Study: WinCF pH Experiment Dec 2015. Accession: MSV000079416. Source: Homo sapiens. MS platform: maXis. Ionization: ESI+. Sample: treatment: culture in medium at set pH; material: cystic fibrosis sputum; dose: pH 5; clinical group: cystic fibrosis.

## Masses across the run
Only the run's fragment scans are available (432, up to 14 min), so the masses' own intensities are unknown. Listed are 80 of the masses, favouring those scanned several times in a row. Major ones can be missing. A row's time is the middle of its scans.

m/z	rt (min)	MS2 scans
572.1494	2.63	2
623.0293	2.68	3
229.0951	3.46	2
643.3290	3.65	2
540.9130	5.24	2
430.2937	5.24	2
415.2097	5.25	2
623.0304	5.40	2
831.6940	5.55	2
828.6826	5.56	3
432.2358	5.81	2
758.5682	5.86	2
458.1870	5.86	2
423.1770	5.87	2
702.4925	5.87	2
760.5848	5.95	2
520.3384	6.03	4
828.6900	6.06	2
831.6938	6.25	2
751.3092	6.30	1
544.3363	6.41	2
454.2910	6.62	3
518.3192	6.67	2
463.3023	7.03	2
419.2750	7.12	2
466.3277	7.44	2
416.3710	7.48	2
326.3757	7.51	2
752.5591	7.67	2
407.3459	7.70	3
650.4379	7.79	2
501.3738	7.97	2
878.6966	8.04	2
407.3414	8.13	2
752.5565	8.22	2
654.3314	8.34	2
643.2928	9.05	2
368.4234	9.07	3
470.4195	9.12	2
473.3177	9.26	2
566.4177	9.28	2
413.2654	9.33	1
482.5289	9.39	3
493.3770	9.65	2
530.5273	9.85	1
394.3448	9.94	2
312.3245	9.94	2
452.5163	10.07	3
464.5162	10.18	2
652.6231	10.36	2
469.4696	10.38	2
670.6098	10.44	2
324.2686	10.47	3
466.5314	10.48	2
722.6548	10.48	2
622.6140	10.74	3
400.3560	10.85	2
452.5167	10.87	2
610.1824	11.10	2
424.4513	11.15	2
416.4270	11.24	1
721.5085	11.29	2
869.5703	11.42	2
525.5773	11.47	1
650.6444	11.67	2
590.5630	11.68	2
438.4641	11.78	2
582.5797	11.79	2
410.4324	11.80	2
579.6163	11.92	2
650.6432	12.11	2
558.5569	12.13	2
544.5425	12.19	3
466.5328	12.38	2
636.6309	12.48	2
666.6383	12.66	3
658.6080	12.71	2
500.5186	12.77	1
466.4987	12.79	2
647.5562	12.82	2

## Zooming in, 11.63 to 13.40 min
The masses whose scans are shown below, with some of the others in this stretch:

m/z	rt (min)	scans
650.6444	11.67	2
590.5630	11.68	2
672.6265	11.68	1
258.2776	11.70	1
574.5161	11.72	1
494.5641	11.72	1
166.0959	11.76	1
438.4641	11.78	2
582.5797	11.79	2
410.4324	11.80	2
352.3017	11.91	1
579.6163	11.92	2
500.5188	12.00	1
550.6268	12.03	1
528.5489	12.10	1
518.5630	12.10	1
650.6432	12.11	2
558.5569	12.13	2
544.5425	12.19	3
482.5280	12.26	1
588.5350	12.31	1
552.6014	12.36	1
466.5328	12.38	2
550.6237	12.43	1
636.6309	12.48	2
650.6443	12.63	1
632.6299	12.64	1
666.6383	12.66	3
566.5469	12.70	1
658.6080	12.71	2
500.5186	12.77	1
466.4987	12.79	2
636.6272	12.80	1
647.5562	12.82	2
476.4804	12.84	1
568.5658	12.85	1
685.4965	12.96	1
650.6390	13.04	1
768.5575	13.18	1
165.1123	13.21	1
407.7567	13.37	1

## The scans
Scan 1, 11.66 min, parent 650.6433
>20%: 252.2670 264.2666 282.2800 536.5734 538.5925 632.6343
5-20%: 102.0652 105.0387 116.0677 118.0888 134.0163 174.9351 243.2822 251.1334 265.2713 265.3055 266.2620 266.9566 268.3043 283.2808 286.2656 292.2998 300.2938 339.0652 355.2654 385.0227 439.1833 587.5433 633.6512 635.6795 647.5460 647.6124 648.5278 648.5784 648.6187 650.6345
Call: Lipid: Cer 18:1;O2/24:0 (C42H83NO3, [M+H]+).
Assigned peaks:
252.2670 C17H34N+
264.2666 C18H34N+
282.2800 C18H36NO+
286.2656 C21H34+•
292.2998 C20H38N+
536.5734 C36H74NO+
538.5925 C36H76NO+
632.6343 C42H82NO2+
650.6345 C42H84NO3+ precursor

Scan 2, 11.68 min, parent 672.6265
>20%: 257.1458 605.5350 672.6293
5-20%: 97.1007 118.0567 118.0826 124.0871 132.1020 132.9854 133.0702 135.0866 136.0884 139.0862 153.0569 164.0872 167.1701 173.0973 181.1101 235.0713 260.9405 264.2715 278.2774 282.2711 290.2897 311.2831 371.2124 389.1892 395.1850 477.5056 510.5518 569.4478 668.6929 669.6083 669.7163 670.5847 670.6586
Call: Comes out with scan 1, and the two masses fit one molecule, C42H83NO3, as [M+H]+ there and [M+Na]+ here. That would make the ion C42H83NNaO3+.

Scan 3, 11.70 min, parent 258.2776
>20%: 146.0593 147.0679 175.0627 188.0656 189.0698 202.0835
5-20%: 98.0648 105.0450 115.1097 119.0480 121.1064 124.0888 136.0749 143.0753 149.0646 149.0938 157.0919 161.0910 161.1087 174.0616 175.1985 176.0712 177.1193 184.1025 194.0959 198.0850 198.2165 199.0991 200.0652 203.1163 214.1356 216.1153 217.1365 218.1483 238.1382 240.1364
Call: Best ion formula, uncertain: C16H36NO+. Much of the strong signal is not assigned to this ion.

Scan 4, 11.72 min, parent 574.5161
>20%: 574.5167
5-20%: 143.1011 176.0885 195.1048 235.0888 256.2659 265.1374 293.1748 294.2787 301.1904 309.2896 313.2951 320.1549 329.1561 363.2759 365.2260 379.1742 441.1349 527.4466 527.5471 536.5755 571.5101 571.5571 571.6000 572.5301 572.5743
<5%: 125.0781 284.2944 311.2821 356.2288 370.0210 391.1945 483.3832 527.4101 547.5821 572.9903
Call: Best ion formula, uncertain: C35H69NNaO3+. This ion alone may not settle the call.

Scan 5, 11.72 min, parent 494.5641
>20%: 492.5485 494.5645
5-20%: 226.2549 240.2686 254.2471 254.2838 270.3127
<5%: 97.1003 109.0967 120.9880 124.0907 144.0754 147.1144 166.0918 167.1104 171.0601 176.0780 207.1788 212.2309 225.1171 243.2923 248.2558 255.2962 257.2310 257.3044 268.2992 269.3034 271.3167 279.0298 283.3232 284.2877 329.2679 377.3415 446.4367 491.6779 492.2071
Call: Best ion formula, uncertain: C34H72N+.

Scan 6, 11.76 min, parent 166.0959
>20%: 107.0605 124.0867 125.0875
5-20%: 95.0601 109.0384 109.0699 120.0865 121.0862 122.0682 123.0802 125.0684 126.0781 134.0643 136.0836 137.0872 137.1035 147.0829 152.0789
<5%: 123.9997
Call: Likely formula C8H11N3O ([M+H]+, ion C8H12N3O+). A better scan would help confirm this. (p = 0.83).
Possible structures for C8H11N3O [M+H]+ (probability):
N-(4,6-dimethylpyrimidin-2-yl)acetamide, CC(=O)Nc1nc(C)cc(C)n1, p=0.15
none of these, p=0.85
Assigned peaks:
95.0601 C5H7N2+
107.0605 C6H7N2+
109.0384 C5H5N2O+
124.0867 C6H10N3+

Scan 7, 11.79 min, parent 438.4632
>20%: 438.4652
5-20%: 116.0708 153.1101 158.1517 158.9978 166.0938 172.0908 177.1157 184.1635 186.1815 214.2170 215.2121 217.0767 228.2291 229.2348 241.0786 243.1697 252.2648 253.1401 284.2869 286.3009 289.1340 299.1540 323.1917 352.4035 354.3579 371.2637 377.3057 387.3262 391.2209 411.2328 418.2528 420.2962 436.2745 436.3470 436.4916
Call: Best ion formula, uncertain: C29H60NO+. A better scan would help confirm this.

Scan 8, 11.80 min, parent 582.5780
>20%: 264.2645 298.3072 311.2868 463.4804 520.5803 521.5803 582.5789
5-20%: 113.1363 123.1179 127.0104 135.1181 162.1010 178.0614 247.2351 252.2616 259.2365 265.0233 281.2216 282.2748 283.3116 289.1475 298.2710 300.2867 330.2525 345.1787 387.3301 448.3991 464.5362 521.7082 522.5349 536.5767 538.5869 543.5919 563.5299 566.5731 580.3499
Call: Best ion formula, uncertain: C37H76NO3+. Much of the strong signal is not assigned to this ion.

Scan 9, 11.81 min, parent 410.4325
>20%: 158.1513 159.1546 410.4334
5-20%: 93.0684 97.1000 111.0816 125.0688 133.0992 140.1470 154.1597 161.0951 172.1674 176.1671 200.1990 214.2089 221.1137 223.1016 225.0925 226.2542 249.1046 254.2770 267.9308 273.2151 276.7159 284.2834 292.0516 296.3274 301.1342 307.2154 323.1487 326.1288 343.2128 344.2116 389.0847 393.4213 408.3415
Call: Best ion formula, uncertain: C27H56NO+. A better scan would help confirm this. Much of the strong signal is not assigned to this ion.

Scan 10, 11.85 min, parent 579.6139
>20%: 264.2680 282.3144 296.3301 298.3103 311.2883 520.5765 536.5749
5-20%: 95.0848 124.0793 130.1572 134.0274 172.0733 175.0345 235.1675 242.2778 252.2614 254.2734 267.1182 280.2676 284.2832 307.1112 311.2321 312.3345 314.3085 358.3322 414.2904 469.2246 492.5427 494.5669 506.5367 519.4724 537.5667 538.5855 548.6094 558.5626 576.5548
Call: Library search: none. Formula candidates: C38H79N2O+ 0.25. Neutral losses: C3H6 to 537.5667. Small ions: 95.0848 C7H11+.

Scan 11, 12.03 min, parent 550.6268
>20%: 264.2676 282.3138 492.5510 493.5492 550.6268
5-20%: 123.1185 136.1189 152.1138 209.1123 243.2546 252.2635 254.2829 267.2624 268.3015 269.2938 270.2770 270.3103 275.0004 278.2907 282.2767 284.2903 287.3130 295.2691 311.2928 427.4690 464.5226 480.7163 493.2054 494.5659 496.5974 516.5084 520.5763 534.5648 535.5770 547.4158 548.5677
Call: Best ion formula, uncertain: C38H80N+.

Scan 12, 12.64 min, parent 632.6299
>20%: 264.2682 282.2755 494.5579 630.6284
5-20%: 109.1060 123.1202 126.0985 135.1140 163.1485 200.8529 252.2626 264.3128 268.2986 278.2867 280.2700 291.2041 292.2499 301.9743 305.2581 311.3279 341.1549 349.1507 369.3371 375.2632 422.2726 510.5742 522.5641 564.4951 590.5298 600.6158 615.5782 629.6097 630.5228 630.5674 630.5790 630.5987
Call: Fragments are those of a ceramide. Mass fits Cer 18:1;O2/24:0, C42H83NO3, as [M+H-H2O]+. Double-bond positions are not determined.
Assigned peaks:
163.1485 C12H19+
264.2682 C18H34N+
268.2986 C18H38N+
311.3279 C21H43O+

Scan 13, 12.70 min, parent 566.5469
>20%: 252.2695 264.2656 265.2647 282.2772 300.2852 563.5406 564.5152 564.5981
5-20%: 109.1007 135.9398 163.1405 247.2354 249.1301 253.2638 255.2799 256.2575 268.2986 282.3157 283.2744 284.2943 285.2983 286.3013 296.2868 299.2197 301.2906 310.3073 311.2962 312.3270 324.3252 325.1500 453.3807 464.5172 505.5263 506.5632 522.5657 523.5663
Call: Lipid: Cer 18:1;O2/18:0 (C36H71NO3, [M+H]+).
Assigned peaks:
109.1007 C8H13+
268.2986 C18H38N+
282.2772 C18H36NO+
282.3157 C19H40N+
284.2943 C18H38NO+
310.3073 C20H40NO+
312.3270 C20H42NO+
324.3252 C21H42NO+
464.5172 C32H66N+

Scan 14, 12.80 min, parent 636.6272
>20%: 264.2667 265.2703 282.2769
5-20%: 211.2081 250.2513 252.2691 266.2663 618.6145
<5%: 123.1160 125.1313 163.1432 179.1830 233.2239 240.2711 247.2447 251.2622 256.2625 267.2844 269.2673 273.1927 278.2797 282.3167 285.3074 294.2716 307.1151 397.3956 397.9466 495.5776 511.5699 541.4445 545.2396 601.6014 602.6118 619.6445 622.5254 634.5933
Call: [M+H]+ of Cer 18:1;O2/23:0, C41H81NO3 (rule-based lipid annotation).
Assigned peaks:
123.1160 C9H15+
125.1313 C9H17+
250.2513 C17H32N+
252.2691 C17H34N+
256.2625 C16H34NO+
264.2667 C18H34N+
282.2769 C18H36NO+
618.6145 C41H80NO2+

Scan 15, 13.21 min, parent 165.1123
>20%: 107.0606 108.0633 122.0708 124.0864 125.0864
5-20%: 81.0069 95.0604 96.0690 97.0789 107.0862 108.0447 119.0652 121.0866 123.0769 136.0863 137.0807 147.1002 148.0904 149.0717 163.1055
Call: Ion formula C8H13N4+; adduct and structure open. (p = 0.99).
Assigned peaks:
95.0604 C5H7N2+
107.0606 C6H7N2+
122.0708 C6H8N3+
124.0864 C6H10N3+
136.0863 C7H10N3+
137.0807 C6H9N4+

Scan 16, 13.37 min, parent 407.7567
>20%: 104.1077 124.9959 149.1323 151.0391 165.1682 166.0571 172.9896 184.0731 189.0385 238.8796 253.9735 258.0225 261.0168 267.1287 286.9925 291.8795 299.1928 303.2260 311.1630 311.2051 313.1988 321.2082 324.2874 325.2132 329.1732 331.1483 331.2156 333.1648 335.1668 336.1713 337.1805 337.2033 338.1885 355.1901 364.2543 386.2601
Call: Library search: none. No confident formula. Small ions: 149.1323 C11H17+, 104.1077 C5H14NO+. Possible markers: 104.1077 (choline).

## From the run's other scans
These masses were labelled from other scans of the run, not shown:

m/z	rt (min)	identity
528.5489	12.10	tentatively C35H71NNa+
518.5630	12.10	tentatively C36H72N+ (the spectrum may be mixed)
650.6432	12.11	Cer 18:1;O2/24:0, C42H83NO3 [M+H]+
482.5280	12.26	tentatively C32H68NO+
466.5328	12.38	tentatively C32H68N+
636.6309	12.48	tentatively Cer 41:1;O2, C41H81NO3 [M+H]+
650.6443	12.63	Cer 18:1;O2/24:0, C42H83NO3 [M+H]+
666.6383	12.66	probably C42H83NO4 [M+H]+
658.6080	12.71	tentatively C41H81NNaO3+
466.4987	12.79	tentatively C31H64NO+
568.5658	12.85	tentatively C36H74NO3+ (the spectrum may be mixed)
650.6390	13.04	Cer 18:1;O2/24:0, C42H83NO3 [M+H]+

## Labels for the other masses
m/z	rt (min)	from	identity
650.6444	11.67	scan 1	Cer 18:1;O2/24:0, C42H83NO3 [M+H]+
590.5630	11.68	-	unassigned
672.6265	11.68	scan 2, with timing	probably [M+Na]+ of the molecule that gives 650.6444 (Cer 18:1;O2/24:0)
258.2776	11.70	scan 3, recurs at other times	tentatively C16H36NO+ (the spectrum may be mixed) (perhaps background, or a peak's tail)
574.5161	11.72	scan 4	tentatively C35H69NNaO3+
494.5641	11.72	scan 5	tentatively C34H72N+
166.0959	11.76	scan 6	probably C8H11N3O [M+H]+
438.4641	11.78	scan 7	tentatively C29H60NO+
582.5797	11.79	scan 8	tentatively C37H76NO3+ (the spectrum may be mixed)
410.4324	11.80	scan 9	tentatively C27H56NO+ (the spectrum may be mixed)
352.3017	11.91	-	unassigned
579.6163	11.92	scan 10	unassigned
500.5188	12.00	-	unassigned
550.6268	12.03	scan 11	tentatively C38H80N+
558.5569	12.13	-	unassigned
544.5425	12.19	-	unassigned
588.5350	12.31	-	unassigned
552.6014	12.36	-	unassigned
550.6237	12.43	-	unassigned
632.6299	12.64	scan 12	Cer 18:1;O2/24:0, C42H83NO3 [M+H-H2O]+
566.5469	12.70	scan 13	Cer 18:1;O2/18:0, C36H71NO3 [M+H]+
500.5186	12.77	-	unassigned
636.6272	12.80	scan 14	Cer 18:1;O2/23:0, C41H81NO3 [M+H]+
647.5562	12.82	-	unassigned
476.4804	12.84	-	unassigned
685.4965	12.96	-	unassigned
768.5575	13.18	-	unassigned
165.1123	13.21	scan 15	C8H13N4+
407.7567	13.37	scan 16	unassigned

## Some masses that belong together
- At 11.67 min, 2 masses probably come from one molecule, Cer 18:1;O2/24:0 (C42H83NO3): 650.6444 [M+H]+ and 672.6265 [M+Na]+.